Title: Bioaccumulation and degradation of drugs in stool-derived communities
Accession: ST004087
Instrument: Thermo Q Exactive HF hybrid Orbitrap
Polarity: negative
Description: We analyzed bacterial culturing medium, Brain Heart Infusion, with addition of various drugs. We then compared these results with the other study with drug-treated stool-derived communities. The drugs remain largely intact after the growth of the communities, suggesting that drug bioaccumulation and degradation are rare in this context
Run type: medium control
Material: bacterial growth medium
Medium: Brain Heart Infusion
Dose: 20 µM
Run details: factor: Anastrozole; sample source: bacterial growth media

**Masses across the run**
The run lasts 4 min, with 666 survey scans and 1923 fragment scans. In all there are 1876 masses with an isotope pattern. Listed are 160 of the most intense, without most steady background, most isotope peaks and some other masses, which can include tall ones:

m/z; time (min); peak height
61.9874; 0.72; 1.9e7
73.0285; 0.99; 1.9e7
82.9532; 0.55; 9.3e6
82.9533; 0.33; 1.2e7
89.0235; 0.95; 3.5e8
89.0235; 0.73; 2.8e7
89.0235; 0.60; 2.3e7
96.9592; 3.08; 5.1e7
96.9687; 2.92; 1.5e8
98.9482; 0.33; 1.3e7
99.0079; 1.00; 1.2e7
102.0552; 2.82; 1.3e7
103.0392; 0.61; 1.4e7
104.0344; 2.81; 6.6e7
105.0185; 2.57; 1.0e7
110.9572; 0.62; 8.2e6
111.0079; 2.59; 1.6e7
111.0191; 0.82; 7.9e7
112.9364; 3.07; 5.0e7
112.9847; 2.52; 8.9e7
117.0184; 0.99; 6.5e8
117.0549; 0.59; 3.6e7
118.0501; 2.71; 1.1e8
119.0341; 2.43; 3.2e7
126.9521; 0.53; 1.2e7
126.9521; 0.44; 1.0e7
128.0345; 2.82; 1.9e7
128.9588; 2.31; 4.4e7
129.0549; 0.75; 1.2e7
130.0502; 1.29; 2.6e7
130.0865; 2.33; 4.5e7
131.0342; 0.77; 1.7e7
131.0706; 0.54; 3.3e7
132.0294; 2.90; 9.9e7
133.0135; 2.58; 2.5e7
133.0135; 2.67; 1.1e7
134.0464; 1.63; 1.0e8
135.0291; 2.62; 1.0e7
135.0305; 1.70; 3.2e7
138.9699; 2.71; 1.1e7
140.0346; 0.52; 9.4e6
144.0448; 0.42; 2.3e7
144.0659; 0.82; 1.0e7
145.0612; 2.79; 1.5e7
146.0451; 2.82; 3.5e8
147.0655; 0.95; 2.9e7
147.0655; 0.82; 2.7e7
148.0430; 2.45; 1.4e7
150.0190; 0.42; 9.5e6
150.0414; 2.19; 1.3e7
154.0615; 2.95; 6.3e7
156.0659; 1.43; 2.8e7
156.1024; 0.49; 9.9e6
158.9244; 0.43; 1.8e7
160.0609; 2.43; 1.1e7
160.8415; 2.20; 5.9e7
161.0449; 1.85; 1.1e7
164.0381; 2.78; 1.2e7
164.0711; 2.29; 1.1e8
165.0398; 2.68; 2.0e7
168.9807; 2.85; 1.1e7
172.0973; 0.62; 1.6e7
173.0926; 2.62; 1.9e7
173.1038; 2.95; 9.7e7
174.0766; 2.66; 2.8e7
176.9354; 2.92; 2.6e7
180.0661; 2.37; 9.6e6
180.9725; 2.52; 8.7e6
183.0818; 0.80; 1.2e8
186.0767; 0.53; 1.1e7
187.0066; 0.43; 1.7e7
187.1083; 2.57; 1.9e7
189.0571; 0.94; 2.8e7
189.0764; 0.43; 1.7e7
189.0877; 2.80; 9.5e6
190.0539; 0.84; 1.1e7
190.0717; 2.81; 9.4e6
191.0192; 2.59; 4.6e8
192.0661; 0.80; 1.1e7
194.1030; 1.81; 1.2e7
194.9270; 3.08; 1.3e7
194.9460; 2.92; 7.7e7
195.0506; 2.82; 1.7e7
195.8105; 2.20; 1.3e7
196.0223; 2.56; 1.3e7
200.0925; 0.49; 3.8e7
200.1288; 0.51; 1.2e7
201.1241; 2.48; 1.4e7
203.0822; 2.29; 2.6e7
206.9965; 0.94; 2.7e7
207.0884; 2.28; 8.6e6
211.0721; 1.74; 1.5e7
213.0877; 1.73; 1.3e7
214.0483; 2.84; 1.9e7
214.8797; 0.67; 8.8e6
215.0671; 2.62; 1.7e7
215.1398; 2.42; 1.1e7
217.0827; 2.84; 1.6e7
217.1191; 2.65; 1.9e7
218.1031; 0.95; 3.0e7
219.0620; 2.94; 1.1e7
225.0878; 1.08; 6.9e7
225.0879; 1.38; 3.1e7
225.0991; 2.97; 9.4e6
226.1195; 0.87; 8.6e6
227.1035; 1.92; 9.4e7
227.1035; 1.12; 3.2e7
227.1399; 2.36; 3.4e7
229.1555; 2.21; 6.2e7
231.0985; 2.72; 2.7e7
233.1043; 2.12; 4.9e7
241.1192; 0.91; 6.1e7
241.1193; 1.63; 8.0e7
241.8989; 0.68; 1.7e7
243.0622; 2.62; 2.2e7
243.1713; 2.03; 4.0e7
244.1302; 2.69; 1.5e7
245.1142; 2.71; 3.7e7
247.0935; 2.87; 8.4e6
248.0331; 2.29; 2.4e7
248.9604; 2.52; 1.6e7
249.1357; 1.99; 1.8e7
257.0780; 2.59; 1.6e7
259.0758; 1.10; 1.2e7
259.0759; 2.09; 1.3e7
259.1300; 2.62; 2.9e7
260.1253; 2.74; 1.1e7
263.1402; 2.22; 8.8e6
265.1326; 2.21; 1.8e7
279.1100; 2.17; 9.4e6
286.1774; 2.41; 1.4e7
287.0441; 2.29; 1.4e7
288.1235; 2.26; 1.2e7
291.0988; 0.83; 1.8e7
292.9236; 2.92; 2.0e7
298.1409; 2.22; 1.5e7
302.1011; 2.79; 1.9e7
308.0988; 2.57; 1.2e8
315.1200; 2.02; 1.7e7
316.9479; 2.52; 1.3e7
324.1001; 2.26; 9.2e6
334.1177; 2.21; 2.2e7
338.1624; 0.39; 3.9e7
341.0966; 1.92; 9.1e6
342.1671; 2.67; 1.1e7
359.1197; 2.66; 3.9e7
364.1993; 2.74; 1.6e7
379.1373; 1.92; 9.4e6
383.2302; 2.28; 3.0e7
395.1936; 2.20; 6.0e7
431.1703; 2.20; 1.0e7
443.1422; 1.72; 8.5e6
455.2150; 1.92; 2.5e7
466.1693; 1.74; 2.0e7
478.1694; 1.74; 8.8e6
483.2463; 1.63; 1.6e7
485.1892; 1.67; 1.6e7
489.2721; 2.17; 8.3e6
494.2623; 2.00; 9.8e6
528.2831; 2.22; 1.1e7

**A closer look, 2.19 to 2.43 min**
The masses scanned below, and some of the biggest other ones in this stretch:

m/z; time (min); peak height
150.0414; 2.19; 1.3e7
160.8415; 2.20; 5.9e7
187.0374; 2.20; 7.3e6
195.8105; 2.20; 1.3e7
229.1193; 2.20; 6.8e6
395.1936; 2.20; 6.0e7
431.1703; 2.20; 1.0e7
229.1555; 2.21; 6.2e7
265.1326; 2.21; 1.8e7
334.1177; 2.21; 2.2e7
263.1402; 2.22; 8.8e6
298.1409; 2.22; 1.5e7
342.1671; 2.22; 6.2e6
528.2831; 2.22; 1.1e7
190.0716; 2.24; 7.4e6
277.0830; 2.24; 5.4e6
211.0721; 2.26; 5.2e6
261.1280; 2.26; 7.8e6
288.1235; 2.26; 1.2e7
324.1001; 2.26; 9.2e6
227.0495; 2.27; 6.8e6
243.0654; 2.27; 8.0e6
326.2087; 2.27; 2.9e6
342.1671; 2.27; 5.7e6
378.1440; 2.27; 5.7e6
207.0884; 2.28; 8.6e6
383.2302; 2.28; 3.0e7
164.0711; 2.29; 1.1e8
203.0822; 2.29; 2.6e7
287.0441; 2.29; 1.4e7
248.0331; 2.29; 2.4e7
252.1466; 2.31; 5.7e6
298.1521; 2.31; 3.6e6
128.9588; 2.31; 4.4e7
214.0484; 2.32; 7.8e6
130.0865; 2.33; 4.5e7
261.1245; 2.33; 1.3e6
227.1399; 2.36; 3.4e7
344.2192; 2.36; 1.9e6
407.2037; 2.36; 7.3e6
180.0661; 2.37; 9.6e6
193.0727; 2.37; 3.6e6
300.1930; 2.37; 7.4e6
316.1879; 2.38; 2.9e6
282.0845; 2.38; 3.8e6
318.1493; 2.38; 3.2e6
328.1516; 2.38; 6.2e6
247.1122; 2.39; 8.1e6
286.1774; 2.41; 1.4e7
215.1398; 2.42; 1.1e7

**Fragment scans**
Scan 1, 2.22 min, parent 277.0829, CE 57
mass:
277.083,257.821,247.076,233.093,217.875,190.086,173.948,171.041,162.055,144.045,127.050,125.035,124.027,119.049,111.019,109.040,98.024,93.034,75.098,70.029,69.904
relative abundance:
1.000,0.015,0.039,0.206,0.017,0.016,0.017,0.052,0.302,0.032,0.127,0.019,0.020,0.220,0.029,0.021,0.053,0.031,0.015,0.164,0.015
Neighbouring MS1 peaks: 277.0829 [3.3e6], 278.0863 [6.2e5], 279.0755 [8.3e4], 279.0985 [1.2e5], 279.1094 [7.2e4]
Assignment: Ion C13H13N2O5-, likely [M-H]- of C13H14N2O5; structure open. Class: Carboxylic acids and derivatives.
Peak assignments: m/z 277.083 C13H13N2O5- (precursor); m/z 233.093 C12H13N2O3-; m/z 190.086 C11H12NO2-; m/z 171.041 C6H7N2O4-; m/z 162.055 C9H8NO2-; m/z 144.045 C9H6NO-; m/z 127.050 C5H7N2O2-; m/z 125.035 C5H5N2O2-; m/z 119.049 C8H7O-; m/z 111.019 C4H3N2O2-; m/z 109.040 C5H5N2O-; m/z 98.024 C4H4NO2-; m/z 93.034 C6H5O-; m/z 70.029 C3H4NO-
Ranked candidates for C13H14N2O5 [M-H]-: O=C(O)CC1NC(=O)C(Cc2ccc(O)cc2)NC1=O (in silico): 0.18; not listed: 0.82

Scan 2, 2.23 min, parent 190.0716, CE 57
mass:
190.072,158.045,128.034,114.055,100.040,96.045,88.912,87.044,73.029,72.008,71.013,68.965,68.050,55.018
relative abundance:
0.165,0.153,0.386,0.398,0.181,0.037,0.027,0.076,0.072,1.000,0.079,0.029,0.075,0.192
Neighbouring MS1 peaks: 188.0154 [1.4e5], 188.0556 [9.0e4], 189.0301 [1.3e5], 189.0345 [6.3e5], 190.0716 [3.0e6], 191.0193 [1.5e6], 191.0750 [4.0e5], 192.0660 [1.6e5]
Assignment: Ion C7H12NO5-, likely [M-H]- of C7H13NO5; structure open. Class: Carboxylic acids and derivatives.
Peak assignments: m/z 190.072 C7H12NO5- (precursor); m/z 158.045 C6H8NO4-; m/z 128.034 C5H6NO3-; m/z 114.055 C5H8NO2-; m/z 100.040 C4H6NO2-; m/z 87.044 C4H7O2-; m/z 73.029 C3H5O2-; m/z 72.008 C2H2NO2-; m/z 71.013 C3H3O2-; m/z 68.050 C4H6N-; m/z 55.018 C3H3O-
Ranked candidates for C7H13NO5 [M-H]-: COC(=O)C(C)NC(CO)C(=O)O (in silico): 0.07; COC(=O)C(CO)NC(C)C(=O)O (in silico): 0.03; not listed: 0.90

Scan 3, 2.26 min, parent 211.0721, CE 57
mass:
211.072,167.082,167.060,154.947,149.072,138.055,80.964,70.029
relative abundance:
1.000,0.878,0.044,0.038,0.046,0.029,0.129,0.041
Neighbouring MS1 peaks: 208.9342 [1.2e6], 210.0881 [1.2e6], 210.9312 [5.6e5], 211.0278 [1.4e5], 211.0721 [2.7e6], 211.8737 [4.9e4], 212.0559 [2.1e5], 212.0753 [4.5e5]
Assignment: Ion C9H11N2O4-, likely [M-H]- of C9H12N2O4; structure open.
Peak assignments: m/z 211.072 C9H11N2O4- (precursor); m/z 167.082 C8H11N2O2-; m/z 149.072 C8H9N2O-; m/z 70.029 C3H4NO-

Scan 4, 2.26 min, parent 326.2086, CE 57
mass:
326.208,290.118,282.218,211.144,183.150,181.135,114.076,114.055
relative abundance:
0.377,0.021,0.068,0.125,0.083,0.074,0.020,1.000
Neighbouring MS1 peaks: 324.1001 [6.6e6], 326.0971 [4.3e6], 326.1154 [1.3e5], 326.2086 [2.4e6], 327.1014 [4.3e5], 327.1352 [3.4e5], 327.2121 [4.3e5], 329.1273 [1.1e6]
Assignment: Ion C16H28N3O4-, likely [M-H]- of C16H29N3O4; structure open.
Peak assignments: m/z 326.208 C16H28N3O4- (precursor); m/z 282.218 C15H28N3O2-; m/z 211.144 C11H19N2O2-; m/z 183.150 C10H19N2O-; m/z 181.135 C10H17N2O-; m/z 114.055 C5H8NO2-

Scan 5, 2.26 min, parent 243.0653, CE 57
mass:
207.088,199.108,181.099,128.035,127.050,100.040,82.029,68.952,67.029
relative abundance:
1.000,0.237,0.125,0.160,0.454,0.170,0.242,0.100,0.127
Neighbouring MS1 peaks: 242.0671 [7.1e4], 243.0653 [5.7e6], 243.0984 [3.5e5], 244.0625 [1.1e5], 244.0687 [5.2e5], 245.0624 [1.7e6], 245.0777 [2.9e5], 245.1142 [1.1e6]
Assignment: Ion C9H12ClN4O2-, likely [M+Cl]- of C9H12N4O2; structure open. Class: Carboxylic acids and derivatives. This ion alone may not settle the call.
Peak assignments: m/z 207.088 C9H11N4O2-; m/z 127.050 C5H7N2O2-; m/z 100.040 C4H6NO2-; m/z 82.029 C4H4NO-; m/z 67.029 C3H3N2-

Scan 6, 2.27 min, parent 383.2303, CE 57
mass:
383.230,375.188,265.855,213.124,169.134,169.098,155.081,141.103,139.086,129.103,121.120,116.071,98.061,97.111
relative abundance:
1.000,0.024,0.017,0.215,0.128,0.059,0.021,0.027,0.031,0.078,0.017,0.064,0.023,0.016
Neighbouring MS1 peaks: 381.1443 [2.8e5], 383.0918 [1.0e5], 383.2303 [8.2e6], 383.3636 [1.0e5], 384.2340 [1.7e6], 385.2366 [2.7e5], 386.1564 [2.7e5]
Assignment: The ion is C18H31N4O5-. Class: Polypeptides.
Peak assignments: m/z 383.230 C18H31N4O5- (precursor); m/z 213.124 C10H17N2O3-; m/z 169.134 C9H17N2O-; m/z 169.098 C8H13N2O2-; m/z 155.081 C7H11N2O2-; m/z 141.103 C7H13N2O-; m/z 139.086 C7H11N2O-; m/z 129.103 C6H13N2O-; m/z 116.071 C5H10NO2-; m/z 98.061 C5H8NO-

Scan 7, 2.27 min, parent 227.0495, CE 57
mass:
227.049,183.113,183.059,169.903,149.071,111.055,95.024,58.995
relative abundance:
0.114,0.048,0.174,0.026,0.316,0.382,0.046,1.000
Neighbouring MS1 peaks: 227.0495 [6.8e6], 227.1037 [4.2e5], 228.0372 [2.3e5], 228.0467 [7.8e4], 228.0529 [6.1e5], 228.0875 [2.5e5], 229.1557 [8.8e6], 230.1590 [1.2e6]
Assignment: Ion C9H11N2O3S-, likely [M-H]- of C9H12N2O3S; structure open.
Peak assignments: m/z 227.049 C9H11N2O3S- (precursor); m/z 183.059 C8H11N2OS-; m/z 149.071 C8H9N2O-; m/z 111.055 C5H7N2O-; m/z 95.024 C4H3N2O-; m/z 58.995 C2H3S-

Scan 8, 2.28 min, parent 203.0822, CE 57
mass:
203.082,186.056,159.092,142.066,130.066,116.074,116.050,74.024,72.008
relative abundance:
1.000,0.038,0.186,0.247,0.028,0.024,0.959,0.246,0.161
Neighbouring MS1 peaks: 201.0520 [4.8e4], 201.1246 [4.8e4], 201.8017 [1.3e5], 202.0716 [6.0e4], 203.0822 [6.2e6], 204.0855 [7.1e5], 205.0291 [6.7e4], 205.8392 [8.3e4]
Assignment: [M-H]- of Tryptophan (C11H12N2O2); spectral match. NC(Cc1c[nH]c2ccccc12)C(=O)O.
Peak assignments: m/z 203.082 C11H11N2O2- (precursor); m/z 186.056 C11H8NO2-; m/z 159.092 C10H11N2-; m/z 142.066 C10H8N-; m/z 130.066 C9H8N- (piece *Cc1c[nH]c2ccccc12); m/z 116.050 C8H6N- (piece *c1c[nH]c2ccccc12); m/z 74.024 C2H4NO2- glycinate; m/z 72.008 C2H2NO2-

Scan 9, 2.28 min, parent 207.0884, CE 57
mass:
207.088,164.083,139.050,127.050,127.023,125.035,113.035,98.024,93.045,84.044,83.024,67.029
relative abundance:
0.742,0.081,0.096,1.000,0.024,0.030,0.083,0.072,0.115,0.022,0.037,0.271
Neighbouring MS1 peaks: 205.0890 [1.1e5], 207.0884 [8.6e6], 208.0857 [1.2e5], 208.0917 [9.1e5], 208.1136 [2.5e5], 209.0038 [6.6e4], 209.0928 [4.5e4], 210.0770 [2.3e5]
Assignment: Comes out with scan 5, and the two masses fit one molecule, C9H12N4O2, as [M+Cl]- there and [M-H]- here. That would make the ion C9H11N4O2-.
Peak assignments: m/z 207.088 C9H11N4O2- (precursor); m/z 164.083 C8H10N3O-; m/z 139.050 C6H7N2O2-; m/z 127.050 C5H7N2O2-; m/z 113.035 C4H5N2O2-; m/z 98.024 C4H4NO2-; m/z 93.045 C5H5N2-; m/z 67.029 C3H3N2-
Ranked candidates for C9H12N4O2 [M-H]-: 3-(1H-imidazol-5-ylmethyl)-6-methylpiperazine-2,5-dione, CC1NC(=O)C(Cc2cnc[nH]2)NC1=O (in silico): 0.15; not listed: 0.85

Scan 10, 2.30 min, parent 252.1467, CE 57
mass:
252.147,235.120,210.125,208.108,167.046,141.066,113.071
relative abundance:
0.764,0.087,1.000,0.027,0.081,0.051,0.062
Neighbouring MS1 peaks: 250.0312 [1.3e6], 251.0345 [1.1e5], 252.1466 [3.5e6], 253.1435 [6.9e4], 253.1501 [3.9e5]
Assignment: [M-H]- of C11H19N5O2; a weak lead is Verpacamide A, NC(N)=NCCCC1NC(=O)C2CCCN2C1=O or something close to it. Class: Carboxylic acids and derivatives.
Peak assignments: m/z 252.147 C11H18N5O2- (precursor); m/z 235.120 C11H15N4O2-; m/z 210.125 C10H16N3O2-; m/z 141.066 C6H9N2O2-; m/z 113.071 C5H9N2O-

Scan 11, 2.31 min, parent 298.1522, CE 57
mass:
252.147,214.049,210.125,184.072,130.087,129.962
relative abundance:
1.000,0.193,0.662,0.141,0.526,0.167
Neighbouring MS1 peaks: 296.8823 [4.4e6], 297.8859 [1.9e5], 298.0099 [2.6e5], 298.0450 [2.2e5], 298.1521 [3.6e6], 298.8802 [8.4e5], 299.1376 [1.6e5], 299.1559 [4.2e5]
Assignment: Elutes with scan 10, and together they fit one molecule, C11H19N5O2, as [M-H]- there and [M+HCOO]- here. So this ion is probably C12H20N5O4-.
Peak assignments: m/z 252.147 C11H18N5O2-; m/z 210.125 C10H16N3O2-; m/z 184.072 C7H10N3O3-; m/z 130.087 C6H12NO2-

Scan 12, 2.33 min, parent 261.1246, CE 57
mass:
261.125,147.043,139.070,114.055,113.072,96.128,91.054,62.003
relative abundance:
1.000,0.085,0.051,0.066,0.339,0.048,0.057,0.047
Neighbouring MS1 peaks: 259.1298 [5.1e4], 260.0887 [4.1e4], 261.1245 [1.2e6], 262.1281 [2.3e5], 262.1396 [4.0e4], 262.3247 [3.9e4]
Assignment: The ion is C14H17N2O3-. Class: Carboxylic acids and derivatives.
Peak assignments: m/z 261.125 C14H17N2O3- (precursor); m/z 147.043 C9H7O2-; m/z 114.055 C5H8NO2-; m/z 113.072 C5H9N2O-; m/z 91.054 C7H7-; m/z 62.003 C4N-

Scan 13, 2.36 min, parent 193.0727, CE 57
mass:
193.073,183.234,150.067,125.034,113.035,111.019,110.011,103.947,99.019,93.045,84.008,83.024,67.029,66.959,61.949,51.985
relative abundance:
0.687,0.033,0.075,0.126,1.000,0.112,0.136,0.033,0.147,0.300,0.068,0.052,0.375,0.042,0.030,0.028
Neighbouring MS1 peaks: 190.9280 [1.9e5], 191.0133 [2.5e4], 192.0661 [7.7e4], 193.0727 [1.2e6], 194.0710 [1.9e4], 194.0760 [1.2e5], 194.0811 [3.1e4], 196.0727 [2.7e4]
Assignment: The ion is C8H9N4O2-.
Peak assignments: m/z 193.073 C8H9N4O2- (precursor); m/z 150.067 C7H8N3O-; m/z 125.034 C5H5N2O2-; m/z 113.035 C4H5N2O2-; m/z 111.019 C4H3N2O2-; m/z 99.019 C3H3N2O2-; m/z 93.045 C5H5N2-; m/z 84.008 C3H2NO2-; m/z 83.024 C3H3N2O-; m/z 67.029 C3H3N2-

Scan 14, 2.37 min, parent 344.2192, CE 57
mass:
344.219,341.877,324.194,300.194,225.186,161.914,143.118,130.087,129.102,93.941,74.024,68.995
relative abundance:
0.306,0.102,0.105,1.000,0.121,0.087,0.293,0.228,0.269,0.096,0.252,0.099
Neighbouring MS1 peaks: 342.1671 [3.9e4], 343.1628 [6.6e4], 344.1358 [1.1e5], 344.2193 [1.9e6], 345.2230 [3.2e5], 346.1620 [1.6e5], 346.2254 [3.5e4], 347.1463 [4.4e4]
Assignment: Ion C16H30N3O5-, likely [M-H]- of C16H31N3O5; structure open.
Peak assignments: m/z 344.219 C16H30N3O5- (precursor); m/z 300.194 C14H26N3O4-; m/z 225.186 C14H25O2-; m/z 143.118 C7H15N2O-; m/z 130.087 C6H12NO2-; m/z 129.102 C6H13N2O-; m/z 74.024 C2H4NO2-
Ranked candidates for C16H31N3O5 [M-H]-: Ile-Ile-Thr, CCC(C)C(N)C(=O)NC(C(=O)NC(C(=O)O)C(C)O)C(C)CC: 0.08; Ile-Leu-Thr, CCC(C)C(N)C(=O)NC(CC(C)C)C(=O)NC(C(=O)O)C(C)O: 0.05; Leu-Leu-Thr, CC(C)CC(N)C(=O)NC(CC(C)C)C(=O)NC(C(=O)O)C(C)O: 0.05; Leu-Ile-Thr, CCC(C)C(NC(=O)C(N)CC(C)C)C(=O)NC(C(=O)O)C(C)O: 0.05; not listed: 0.77

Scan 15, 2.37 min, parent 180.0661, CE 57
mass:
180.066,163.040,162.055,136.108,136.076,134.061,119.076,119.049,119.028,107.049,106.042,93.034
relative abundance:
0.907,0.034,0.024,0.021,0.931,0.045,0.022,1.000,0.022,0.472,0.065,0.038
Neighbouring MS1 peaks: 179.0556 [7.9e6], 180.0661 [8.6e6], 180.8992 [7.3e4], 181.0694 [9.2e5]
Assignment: Ion C9H10NO3-, likely [M-H]- of C9H11NO3; structure open.
Peak assignments: m/z 180.066 C9H10NO3- (precursor); m/z 136.076 C8H10NO-; m/z 134.061 C8H8NO-; m/z 119.049 C8H7O-; m/z 107.049 C7H7O-

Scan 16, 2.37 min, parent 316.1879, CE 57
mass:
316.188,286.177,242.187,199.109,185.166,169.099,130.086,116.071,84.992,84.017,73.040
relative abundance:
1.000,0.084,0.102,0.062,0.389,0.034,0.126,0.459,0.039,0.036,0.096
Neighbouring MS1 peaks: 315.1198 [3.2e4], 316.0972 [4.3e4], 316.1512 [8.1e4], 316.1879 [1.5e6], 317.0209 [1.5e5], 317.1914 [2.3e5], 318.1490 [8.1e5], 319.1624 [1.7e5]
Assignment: Ion C14H26N3O5-, likely [M-H]- of C14H27N3O5; structure open.
Peak assignments: m/z 316.188 C14H26N3O5- (precursor); m/z 286.177 C13H24N3O4-; m/z 242.187 C12H24N3O2-; m/z 199.109 C9H15N2O3-; m/z 185.166 C10H21N2O-; m/z 130.086 C6H12NO2-; m/z 116.071 C5H10NO2-; m/z 84.992 C3HO3-; m/z 73.040 C2H5N2O-
Ranked candidates for C14H27N3O5 [M-H]-: Ser-Ile-Val, CCC(C)C(NC(=O)C(N)CO)C(=O)NC(C(=O)O)C(C)C: 0.17; Ser-Leu-Val, CC(C)CC(NC(=O)C(N)CO)C(=O)NC(C(=O)O)C(C)C: 0.16; not listed: 0.67

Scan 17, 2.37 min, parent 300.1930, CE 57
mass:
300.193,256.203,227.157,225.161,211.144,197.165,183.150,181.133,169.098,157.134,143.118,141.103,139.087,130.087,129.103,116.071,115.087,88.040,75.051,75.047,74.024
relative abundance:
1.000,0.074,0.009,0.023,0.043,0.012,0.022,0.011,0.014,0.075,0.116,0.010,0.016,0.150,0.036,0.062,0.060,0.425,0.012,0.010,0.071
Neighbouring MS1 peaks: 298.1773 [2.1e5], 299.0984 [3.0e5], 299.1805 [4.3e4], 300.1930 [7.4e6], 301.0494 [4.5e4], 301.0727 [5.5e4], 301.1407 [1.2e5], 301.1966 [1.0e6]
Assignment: Ion C14H26N3O4-, likely [M-H]- of C14H27N3O4; structure open.
Peak assignments: m/z 300.193 C14H26N3O4- (precursor); m/z 256.203 C13H26N3O2-; m/z 225.161 C12H21N2O2-; m/z 211.144 C11H19N2O2-; m/z 183.150 C10H19N2O-; m/z 157.134 C8H17N2O-; m/z 143.118 C7H15N2O-; m/z 130.087 C6H12NO2-; m/z 129.103 C6H13N2O-; m/z 116.071 C5H10NO2-; m/z 115.087 C5H11N2O-; m/z 88.040 C3H6NO2-; m/z 74.024 C2H4NO2-
Ranked candidates for C14H27N3O4 [M-H]-: Leu-Val-Ala, CC(C)CC(N)C(=O)NC(C(=O)NC(C)C(=O)O)C(C)C: 0.09; Ile-Val-Ala, CCC(C)C(N)C(=O)NC(C(=O)NC(C)C(=O)O)C(C)C: 0.03; not listed: 0.88

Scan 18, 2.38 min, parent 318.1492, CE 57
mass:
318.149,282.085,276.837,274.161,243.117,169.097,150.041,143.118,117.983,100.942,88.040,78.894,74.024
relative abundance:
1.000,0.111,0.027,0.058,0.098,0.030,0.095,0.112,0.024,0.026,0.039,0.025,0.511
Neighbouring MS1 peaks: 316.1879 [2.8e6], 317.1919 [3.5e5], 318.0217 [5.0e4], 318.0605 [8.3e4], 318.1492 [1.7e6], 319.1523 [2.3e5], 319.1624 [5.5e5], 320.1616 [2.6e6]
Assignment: Ion C13H24N3O4S-, likely [M-H]- of C13H25N3O4S; structure open. Class: Carboxylic acids and derivatives.
Peak assignments: m/z 318.149 C13H24N3O4S- (precursor); m/z 243.117 C11H19N2O2S-; m/z 169.097 C8H13N2O2-; m/z 143.118 C7H15N2O-; m/z 88.040 C3H6NO2-; m/z 74.024 C2H4NO2-
Ranked candidates for C13H25N3O4S [M-H]-: Met-Ile-Gly, CCC(C)C(NC(=O)C(N)CCSC)C(=O)NCC(=O)O: 0.17; Met-Leu-Gly, CSCCC(N)C(=O)NC(CC(C)C)C(=O)NCC(=O)O: 0.16; not listed: 0.67

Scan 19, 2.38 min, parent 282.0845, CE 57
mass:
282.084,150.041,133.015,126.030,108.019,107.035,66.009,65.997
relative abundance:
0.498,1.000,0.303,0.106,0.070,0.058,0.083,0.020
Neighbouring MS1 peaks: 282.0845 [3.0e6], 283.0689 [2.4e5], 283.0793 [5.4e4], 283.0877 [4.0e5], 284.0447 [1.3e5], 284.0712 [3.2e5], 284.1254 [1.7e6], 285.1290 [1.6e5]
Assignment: [M-H]- of Guanosine (C10H13N5O5); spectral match. Nc1nc(=O)c2ncn(C3OC(CO)C(O)C3O)c2[nH]1. Class: Nucleosides, nucleotides, and analogues / Purine nucleosides.
Peak assignments: m/z 282.084 C10H12N5O5- (precursor); m/z 150.041 C5H4N5O- (piece *n1cnc2c(=O)nc(N)[nH]c21); m/z 126.030 C4H4N3O2-; m/z 108.019 C4H2N3O-

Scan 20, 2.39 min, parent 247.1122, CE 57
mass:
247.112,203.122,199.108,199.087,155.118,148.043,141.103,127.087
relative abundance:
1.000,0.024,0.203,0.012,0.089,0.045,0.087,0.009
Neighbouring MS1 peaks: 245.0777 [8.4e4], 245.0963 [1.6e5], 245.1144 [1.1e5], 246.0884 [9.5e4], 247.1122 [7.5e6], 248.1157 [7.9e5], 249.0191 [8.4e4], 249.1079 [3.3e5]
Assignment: The ion is C10H19N2O3S-. Class: Carboxylic acids and derivatives.
Peak assignments: m/z 247.112 C10H19N2O3S- (precursor); m/z 203.122 C9H19N2OS-; m/z 199.108 C9H15N2O3-; m/z 155.118 C8H15N2O-; m/z 148.043 C5H10NO2S-; m/z 141.103 C7H13N2O-; m/z 127.087 C6H11N2O-

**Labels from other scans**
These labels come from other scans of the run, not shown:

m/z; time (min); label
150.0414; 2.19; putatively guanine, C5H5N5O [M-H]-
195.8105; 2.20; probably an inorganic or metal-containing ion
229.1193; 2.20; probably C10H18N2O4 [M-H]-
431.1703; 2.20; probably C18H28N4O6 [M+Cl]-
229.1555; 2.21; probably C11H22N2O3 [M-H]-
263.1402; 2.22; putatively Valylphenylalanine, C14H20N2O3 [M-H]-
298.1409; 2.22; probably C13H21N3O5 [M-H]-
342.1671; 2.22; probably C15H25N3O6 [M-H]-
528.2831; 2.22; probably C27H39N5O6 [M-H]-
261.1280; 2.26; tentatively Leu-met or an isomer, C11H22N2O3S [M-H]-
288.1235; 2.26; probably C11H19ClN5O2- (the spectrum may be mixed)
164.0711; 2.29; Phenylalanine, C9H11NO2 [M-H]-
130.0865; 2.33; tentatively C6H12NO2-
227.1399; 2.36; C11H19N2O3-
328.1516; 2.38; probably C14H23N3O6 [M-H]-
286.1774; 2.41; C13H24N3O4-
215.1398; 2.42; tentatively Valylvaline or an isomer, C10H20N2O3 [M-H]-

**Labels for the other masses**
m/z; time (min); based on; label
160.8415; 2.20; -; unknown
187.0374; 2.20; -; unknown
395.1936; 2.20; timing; probably [M-H]- of the molecule that gives 431.1703 (C18H28N4O6)
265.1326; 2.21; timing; probably [M+Cl]- of the molecule that gives 229.1555 (C11H22N2O3)
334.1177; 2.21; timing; probably [M+Cl]- of the molecule that gives 298.1409 (C13H21N3O5)
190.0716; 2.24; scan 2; probably C7H13NO5 [M-H]-
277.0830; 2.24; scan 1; probably C13H14N2O5 [M-H]-
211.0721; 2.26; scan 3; probably C9H12N2O4 [M-H]-
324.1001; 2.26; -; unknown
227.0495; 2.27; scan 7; probably C9H12N2O3S [M-H]-
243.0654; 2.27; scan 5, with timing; probably [M+Cl]- of the molecule that gives 207.0884 (C9H12N4O2)
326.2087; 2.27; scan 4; probably C16H29N3O4 [M-H]-
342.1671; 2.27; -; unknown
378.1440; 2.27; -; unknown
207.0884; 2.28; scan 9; probably C9H12N4O2 [M-H]-
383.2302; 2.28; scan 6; C18H31N4O5-
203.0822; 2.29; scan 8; putatively Tryptophan, C11H12N2O2 [M-H]-
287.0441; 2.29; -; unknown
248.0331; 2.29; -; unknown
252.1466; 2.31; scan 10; tentatively Verpacamide A or an isomer, C11H19N5O2 [M-H]-
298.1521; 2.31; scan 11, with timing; probably [M+HCOO]- of the molecule that gives 252.1466 (tentatively Verpacamide A or an isomer)
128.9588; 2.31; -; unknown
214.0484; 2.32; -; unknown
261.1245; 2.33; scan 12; C14H17N2O3-
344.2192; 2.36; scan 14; probably C16H31N3O5 [M-H]-
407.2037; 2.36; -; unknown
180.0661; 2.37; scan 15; probably C9H11NO3 [M-H]-
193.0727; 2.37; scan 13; C8H9N4O2-
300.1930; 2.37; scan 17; probably C14H27N3O4 [M-H]-
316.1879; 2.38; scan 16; probably C14H27N3O5 [M-H]-
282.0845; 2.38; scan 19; putatively Guanosine, C10H13N5O5 [M-H]-
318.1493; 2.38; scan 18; probably C13H25N3O4S [M-H]-
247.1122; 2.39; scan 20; C10H19N2O3S-

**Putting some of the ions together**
- At 2.20 min, 2 masses probably come from one molecule, C18H28N4O6: 431.1703 [M+Cl]- and 395.1936 [M-H]-.
- At 2.21 min, 2 masses probably come from one molecule, C11H22N2O3: 229.1555 [M-H]- and 265.1326 [M+Cl]-.
- At 2.22 min, 2 masses probably come from one molecule, C13H21N3O5: 298.1409 [M-H]- and 334.1177 [M+Cl]-.
- At 2.28 min, 2 masses probably come from one molecule, C9H12N4O2: 207.0884 [M-H]- and 243.0654 [M+Cl]-.
- At 2.31 min, 2 masses probably come from one molecule, tentatively Verpacamide A or an isomer (C11H19N5O2): 252.1466 [M-H]- and 298.1521 [M+HCOO]-.